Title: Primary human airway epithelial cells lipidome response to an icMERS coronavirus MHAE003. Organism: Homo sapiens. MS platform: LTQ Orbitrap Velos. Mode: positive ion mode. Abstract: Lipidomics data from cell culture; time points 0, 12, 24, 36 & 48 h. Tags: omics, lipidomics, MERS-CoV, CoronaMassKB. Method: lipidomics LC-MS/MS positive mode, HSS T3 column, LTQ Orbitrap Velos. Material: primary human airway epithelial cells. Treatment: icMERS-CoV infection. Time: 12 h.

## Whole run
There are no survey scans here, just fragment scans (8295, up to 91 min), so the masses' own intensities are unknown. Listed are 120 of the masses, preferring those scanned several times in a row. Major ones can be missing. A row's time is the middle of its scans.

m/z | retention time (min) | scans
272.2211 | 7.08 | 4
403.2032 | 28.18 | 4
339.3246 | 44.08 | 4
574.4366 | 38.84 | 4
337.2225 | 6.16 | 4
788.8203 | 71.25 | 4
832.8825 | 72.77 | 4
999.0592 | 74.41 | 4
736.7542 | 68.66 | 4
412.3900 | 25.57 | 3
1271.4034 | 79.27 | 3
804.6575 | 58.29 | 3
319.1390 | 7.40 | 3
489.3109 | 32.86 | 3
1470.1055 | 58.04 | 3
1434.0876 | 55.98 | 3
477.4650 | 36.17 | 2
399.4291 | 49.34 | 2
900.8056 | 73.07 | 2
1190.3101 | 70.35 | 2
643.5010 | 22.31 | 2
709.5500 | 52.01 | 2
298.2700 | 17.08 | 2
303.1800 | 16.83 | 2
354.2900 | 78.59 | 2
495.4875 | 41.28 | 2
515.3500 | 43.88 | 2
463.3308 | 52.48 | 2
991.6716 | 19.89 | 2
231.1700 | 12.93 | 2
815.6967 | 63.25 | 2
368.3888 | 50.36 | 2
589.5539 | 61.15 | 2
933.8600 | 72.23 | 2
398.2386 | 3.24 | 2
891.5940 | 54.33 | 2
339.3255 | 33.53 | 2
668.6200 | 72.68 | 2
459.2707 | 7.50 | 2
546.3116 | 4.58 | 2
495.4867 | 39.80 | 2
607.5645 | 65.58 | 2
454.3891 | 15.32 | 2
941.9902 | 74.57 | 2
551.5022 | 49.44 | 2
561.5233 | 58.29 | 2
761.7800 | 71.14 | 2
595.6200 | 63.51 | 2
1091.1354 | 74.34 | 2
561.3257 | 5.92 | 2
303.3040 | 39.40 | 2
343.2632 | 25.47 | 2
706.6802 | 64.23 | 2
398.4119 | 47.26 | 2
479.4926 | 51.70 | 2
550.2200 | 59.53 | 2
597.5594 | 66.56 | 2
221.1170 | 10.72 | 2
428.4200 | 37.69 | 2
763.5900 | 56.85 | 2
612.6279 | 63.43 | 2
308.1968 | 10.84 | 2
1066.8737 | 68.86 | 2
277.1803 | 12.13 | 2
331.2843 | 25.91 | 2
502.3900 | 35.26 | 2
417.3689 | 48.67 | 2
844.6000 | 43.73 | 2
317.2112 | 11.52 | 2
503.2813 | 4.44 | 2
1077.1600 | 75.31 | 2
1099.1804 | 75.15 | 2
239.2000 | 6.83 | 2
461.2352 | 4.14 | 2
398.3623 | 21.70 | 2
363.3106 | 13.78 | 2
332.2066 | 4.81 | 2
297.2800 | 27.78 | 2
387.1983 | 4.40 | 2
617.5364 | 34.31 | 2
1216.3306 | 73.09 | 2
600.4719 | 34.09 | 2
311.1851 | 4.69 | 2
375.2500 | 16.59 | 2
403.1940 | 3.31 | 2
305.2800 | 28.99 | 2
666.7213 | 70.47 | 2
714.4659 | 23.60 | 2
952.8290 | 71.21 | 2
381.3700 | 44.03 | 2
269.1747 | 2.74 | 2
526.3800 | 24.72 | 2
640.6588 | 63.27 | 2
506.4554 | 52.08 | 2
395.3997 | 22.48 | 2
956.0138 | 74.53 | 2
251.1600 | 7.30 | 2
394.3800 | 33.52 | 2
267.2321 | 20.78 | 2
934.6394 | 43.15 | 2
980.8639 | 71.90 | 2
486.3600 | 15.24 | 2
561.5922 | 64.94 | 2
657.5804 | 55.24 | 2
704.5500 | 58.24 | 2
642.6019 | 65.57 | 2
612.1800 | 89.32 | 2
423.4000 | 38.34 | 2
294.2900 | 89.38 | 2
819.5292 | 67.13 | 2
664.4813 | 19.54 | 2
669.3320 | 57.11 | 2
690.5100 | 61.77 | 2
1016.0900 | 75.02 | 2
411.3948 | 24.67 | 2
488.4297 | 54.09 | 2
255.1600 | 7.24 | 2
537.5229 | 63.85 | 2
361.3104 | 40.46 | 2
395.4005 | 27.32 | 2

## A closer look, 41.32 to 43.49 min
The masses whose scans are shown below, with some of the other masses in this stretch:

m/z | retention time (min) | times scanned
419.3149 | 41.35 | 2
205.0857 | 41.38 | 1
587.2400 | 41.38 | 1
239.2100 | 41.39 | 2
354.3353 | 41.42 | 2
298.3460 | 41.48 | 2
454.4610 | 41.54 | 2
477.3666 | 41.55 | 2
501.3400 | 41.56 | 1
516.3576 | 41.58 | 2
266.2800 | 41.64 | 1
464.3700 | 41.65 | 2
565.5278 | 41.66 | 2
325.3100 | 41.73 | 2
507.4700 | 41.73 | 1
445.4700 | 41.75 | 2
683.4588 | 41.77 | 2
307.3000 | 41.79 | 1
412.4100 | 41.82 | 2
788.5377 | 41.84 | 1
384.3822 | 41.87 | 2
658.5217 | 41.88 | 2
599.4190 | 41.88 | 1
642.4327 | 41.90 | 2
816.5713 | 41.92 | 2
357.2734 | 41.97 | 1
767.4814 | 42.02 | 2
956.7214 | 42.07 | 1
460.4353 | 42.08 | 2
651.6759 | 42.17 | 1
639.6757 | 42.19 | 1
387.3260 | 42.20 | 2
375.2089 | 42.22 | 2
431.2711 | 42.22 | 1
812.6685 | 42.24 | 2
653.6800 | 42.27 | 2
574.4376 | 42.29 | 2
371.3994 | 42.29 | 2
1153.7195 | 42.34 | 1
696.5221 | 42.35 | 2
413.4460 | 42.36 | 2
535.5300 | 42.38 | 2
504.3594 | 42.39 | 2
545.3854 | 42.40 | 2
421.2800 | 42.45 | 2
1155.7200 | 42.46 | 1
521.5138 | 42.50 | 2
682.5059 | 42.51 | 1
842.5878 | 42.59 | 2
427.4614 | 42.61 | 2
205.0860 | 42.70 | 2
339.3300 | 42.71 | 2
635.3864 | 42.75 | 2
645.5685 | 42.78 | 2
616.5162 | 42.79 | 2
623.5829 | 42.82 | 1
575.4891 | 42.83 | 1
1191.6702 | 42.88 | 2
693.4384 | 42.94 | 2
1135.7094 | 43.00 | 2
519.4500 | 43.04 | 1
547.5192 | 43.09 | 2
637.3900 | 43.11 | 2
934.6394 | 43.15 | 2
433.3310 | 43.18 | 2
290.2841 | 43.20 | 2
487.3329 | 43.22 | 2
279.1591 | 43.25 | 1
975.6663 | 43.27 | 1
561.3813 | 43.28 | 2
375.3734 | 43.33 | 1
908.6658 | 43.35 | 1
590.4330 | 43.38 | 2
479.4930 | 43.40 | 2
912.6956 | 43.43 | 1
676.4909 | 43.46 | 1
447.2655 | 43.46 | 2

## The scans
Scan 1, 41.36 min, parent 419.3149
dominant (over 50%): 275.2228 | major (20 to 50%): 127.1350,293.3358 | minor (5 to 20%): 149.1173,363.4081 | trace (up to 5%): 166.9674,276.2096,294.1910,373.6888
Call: [M+H]+ of C26H42O4; a weak lead is Diisononyl phthalate, CC(C)CCCCCCOC(=O)c1ccccc1C(=O)OCCCCCCC(C)C or something close to it. (p = 0.58). Likely class: Benzene and substituted derivatives. This scan alone may not settle the call.
Fragment ions:
  275.2228 C15H31O4+
  149.1173 C7H17O3+

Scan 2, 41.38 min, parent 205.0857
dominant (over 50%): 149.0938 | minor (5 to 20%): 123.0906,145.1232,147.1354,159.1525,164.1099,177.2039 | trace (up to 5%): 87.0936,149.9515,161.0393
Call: Best ion formula, uncertain: C12H13O3+. This scan alone may not settle the call. Some main peaks are unassigned, so the spectrum may be mixed.

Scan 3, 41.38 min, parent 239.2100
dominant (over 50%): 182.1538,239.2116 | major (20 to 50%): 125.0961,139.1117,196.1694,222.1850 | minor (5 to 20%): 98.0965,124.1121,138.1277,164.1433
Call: Ion C14H27N2O+, likely [M+H]+ of C14H26N2O; structure open. (p = 0.71).
Fragment ions:
  239.2116 precursor
  222.1850 C14H24NO+ (loss of NH3)
  196.1694 C12H22NO+ (loss of C2H5N)
  182.1538 C11H20NO+ (loss of C3H7N)
  164.1433 C11H18N+ (loss of C3H9NO)
  139.1117 C9H15O+
  138.1277 C9H16N+
  125.0961 C8H13O+
  124.1121 C8H14N+
  98.0965 C6H12N+

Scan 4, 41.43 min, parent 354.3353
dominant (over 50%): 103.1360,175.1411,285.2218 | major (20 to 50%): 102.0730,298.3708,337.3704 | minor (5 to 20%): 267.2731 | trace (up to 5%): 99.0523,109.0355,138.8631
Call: Best ion formula, uncertain: C22H44NO2+. This scan alone may not settle the call. Some main peaks are unassigned, so the spectrum may be mixed.

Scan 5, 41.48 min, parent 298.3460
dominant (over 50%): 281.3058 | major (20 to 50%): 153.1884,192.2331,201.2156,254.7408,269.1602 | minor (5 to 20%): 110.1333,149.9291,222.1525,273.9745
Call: Best ion formula, uncertain: C20H44N+. Some main peaks are unassigned, so the spectrum may be mixed.

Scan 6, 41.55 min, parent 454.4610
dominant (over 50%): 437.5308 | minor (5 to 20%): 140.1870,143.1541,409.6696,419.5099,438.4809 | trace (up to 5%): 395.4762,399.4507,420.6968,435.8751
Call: Best ion formula, uncertain: C29H60NO2+. This ion alone may not settle the call. Some main peaks are unassigned, so the spectrum may be mixed.

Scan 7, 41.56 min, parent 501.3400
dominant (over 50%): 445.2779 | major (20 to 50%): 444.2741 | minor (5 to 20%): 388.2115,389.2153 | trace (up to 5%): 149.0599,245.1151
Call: Precursor loses C4H8 to 445.2779. Formula candidates: C27H49O8+ 0.37.

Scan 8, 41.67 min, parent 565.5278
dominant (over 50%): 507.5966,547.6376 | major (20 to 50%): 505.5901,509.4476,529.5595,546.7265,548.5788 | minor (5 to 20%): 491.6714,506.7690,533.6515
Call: Likely inorganic or metal-containing ion. (p = 0.65)

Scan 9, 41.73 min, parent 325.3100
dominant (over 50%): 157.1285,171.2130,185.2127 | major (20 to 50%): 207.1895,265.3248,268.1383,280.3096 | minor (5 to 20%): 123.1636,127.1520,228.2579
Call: Ion formula C21H41O2+; adduct and structure open. This scan alone may not settle the call. Some main peaks are unassigned, so the spectrum may be mixed.

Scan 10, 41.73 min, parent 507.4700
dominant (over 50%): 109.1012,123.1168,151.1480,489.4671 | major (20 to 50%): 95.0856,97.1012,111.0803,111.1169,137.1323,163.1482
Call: Fragments with one fitting formula: 163.1482 C12H19+, 151.1480 C11H19+, 137.1323 C10H17+, 123.1168 C9H15+, 111.1169 C8H15+, 109.1012 C8H13+, 97.1012 C7H13+, 95.0856 C7H11+.

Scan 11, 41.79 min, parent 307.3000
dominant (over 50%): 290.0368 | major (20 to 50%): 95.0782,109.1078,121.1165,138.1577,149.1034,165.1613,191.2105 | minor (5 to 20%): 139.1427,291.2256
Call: Best ion formula, uncertain: C21H39O+. This scan alone may not settle the call. Some main peaks are unassigned, so the spectrum may be mixed.

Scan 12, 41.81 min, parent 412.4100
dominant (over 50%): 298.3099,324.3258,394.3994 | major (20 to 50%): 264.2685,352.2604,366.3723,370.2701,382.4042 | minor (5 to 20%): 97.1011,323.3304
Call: Precursor loses H2O to 394.3994. Fragments with one fitting formula: 97.1011 C7H13+.

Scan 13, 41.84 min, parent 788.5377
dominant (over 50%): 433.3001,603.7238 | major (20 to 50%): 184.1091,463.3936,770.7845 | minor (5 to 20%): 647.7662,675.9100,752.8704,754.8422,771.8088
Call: Best ion formula, uncertain: C42H79NO10P+. This scan alone may not settle the call. Some main peaks are unassigned, so the spectrum may be mixed.

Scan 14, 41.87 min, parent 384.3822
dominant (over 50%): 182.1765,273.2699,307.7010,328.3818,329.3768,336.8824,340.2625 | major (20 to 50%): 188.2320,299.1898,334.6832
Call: Ion formula C24H50NO2+; adduct and structure open. This scan alone may not settle the call. Some main peaks are unassigned, so the spectrum may be mixed.

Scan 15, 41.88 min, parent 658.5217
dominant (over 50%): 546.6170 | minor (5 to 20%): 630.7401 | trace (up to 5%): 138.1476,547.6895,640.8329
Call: Likely inorganic or metal-containing ion. This scan alone may not settle the call. (p = 0.75)

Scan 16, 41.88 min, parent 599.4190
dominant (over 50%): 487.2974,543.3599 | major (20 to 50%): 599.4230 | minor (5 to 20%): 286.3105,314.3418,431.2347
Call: Ion C37H60O4P+, likely [M+H]+ of C37H59O4P; structure open. (p = 0.84).
Fragment ions:
  599.4230 precursor
  543.3599 C33H52O4P+ (loss of C4H8)
  487.2974 C29H44O4P+
  431.2347 C25H36O4P+

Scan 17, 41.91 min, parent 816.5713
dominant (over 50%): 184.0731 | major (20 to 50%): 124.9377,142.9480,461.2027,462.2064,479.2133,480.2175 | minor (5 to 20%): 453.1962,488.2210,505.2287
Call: Ion formula C44H83NO10P+; adduct and structure open. This scan alone may not settle the call.

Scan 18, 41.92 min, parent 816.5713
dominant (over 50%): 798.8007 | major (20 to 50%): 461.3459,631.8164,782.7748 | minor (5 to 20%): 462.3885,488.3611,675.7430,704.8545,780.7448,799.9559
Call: Best ion formula, uncertain: C44H83NO10P+. This scan alone may not settle the call.

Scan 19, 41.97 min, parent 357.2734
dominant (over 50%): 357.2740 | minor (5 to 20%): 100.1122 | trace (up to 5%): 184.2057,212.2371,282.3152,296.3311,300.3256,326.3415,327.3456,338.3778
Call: Fragments with one fitting formula: 100.1122 C6H14N+.

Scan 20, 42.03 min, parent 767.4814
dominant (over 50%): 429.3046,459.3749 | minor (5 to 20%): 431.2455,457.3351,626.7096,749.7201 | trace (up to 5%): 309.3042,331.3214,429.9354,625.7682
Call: Ion formula C40H73NaO10P+; adduct and structure open. This scan alone may not settle the call.

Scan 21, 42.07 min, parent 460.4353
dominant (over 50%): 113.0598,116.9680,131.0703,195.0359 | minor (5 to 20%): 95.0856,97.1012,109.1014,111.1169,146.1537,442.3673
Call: Fragments with one fitting formula: 146.1537 C8H20NO+, 111.1169 C8H15+, 109.1014 C8H13+, 97.1012 C7H13+, 95.0856 C7H11+.

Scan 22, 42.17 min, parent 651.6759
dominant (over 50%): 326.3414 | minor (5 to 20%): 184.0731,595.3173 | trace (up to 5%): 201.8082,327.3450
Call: Best ion formula, uncertain: C42H87N2O2+. (p = 0.70).
Fragment ions:
  326.3414 C21H44NO+

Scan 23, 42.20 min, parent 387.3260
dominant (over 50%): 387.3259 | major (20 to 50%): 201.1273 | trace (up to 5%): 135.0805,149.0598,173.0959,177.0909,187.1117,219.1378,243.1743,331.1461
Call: Best ion formula, uncertain: C26H43O2+. (p = 0.64).
Fragment ions:
  387.3259 precursor
  243.1743 C17H23O+
  219.1378 C14H19O2+
  201.1273 C14H17O+
  173.0959 C12H13O+
  149.0598 C9H9O2+

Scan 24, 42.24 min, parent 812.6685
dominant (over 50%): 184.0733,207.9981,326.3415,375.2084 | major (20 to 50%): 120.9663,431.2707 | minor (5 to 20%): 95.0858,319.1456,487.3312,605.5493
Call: Fragments with one fitting formula: 95.0858 C7H11+.

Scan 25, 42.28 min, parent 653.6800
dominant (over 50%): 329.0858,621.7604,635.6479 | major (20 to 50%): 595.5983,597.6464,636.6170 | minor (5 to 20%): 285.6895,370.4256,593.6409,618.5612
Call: Likely inorganic or metal-containing ion. (p = 0.65)

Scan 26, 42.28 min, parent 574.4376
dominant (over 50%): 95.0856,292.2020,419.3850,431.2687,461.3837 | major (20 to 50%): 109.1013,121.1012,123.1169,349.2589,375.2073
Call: Fragments with one fitting formula: 123.1169 C9H15+, 121.1012 C9H13+, 109.1013 C8H13+, 95.0856 C7H11+.

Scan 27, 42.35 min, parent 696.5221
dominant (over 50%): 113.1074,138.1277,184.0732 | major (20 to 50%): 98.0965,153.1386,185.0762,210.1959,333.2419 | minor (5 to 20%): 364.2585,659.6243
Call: Fragments with one fitting formula: 153.1386 C9H17N2+, 138.1277 C9H16N+, 113.1074 C6H13N2+, 98.0965 C6H12N+.

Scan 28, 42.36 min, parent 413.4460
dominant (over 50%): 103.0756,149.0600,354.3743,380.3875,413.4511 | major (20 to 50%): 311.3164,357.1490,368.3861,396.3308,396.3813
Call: Precursor loses C3H9N to 354.3743.

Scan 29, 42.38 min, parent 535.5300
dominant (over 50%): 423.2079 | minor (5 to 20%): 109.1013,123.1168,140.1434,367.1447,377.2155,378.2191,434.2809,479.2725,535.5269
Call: Fragments with one fitting formula: 140.1434 C9H18N+, 123.1168 C9H15+, 109.1013 C8H13+.

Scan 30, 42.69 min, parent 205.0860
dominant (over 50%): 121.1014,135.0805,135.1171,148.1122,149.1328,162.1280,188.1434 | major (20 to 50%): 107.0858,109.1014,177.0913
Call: Ion formula C12H13O3+; adduct and structure open.

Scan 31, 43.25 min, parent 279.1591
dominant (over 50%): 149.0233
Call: [M+H]+ of C16H22O4; a weak lead is Dibutyl phthalate, CCCCOC(=O)c1ccccc1C(=O)OCCCC or something close to it. (p = 0.52). Likely class: Benzene and substituted derivatives.
Fragment ions:
  149.0233 C8H5O3+

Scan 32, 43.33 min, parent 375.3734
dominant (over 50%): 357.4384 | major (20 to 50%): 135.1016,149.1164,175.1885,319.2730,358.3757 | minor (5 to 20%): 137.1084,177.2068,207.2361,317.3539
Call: Fragments with one fitting formula: 149.1164 C7H17O3+, 137.1084 C8H13N2+, 135.1016 C6H15O3+.

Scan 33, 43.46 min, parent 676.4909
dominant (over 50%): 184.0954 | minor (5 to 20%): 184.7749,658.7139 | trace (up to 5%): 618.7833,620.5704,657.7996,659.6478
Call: Best ion formula, uncertain: C36H71NO8P+. This scan alone may not settle the call.

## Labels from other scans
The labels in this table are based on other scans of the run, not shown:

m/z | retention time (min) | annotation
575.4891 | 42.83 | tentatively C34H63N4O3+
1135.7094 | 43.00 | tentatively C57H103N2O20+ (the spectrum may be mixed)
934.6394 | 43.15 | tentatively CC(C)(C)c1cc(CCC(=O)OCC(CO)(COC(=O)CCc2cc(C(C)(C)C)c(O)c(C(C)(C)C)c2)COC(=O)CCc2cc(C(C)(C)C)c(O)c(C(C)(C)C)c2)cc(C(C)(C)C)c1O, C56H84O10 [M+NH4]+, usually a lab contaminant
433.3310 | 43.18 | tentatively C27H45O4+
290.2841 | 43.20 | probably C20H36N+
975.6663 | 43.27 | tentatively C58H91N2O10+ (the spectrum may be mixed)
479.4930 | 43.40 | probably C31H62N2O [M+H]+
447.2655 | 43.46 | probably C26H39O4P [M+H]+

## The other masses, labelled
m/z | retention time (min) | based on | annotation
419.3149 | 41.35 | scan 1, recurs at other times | tentatively Diisononyl phthalate or an isomer, C26H42O4 [M+H]+, usually a lab contaminant (perhaps background, or a peak's tail)
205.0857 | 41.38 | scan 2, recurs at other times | tentatively C12H13O3+ (the spectrum may be mixed) (perhaps background, or a peak's tail)
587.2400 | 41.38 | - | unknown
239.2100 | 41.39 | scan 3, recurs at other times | probably C14H26N2O [M+H]+ (perhaps background, or a peak's tail)
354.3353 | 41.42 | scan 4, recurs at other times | tentatively C22H44NO2+ (the spectrum may be mixed) (perhaps background, or a peak's tail)
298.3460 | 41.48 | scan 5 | tentatively C20H44N+ (the spectrum may be mixed)
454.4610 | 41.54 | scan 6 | tentatively C29H60NO2+ (the spectrum may be mixed)
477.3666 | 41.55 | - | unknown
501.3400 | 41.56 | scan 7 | unknown
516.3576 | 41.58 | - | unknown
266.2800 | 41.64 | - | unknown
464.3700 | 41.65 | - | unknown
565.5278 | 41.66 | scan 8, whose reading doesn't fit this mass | unknown
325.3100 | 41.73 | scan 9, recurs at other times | probably C21H41O2+ (the spectrum may be mixed) (perhaps background, or a peak's tail)
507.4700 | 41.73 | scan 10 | unknown
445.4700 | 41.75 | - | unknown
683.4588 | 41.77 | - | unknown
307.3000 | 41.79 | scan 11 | tentatively C21H39O+ (the spectrum may be mixed)
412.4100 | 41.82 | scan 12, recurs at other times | unknown (perhaps background, or a peak's tail)
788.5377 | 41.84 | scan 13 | tentatively C42H79NO10P+ (the spectrum may be mixed)
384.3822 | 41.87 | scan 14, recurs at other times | probably C24H50NO2+ (the spectrum may be mixed) (perhaps background, or a peak's tail)
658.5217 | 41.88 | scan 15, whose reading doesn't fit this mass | unknown
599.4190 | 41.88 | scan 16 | probably C37H59O4P [M+H]+
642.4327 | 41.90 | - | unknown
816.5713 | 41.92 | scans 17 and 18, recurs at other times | probably C44H83NO10P+ (perhaps background, or a peak's tail)
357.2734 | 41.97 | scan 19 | unknown
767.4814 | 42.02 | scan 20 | probably C40H73NaO10P+
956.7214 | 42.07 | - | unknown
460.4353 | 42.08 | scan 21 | unknown
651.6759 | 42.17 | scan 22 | tentatively C42H87N2O2+
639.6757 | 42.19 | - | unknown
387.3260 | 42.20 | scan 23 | tentatively C26H43O2+
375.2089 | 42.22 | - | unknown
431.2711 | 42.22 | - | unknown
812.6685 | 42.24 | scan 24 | unknown
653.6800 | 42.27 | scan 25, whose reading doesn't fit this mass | unknown
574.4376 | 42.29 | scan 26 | unknown
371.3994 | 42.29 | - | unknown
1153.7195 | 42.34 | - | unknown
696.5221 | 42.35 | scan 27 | unknown
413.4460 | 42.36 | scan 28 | unknown
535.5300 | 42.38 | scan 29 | unknown
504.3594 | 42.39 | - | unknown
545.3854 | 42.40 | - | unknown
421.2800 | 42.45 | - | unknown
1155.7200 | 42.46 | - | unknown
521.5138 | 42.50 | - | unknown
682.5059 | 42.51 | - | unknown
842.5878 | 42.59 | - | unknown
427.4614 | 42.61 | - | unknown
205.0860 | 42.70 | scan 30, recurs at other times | probably C12H13O3+ (perhaps background, or a peak's tail)
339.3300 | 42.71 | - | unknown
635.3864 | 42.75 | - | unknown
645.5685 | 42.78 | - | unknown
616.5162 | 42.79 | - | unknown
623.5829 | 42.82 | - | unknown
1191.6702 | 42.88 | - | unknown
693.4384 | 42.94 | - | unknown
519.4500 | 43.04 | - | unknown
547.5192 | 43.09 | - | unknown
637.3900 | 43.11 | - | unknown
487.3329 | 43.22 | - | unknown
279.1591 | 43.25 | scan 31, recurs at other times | tentatively Dibutyl phthalate or an isomer, C16H22O4 [M+H]+, usually a lab contaminant (perhaps background, or a peak's tail)
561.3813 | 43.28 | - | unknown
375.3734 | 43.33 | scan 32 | unknown
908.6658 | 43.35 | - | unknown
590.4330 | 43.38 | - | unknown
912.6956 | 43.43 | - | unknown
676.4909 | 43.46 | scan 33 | tentatively C36H71NO8P+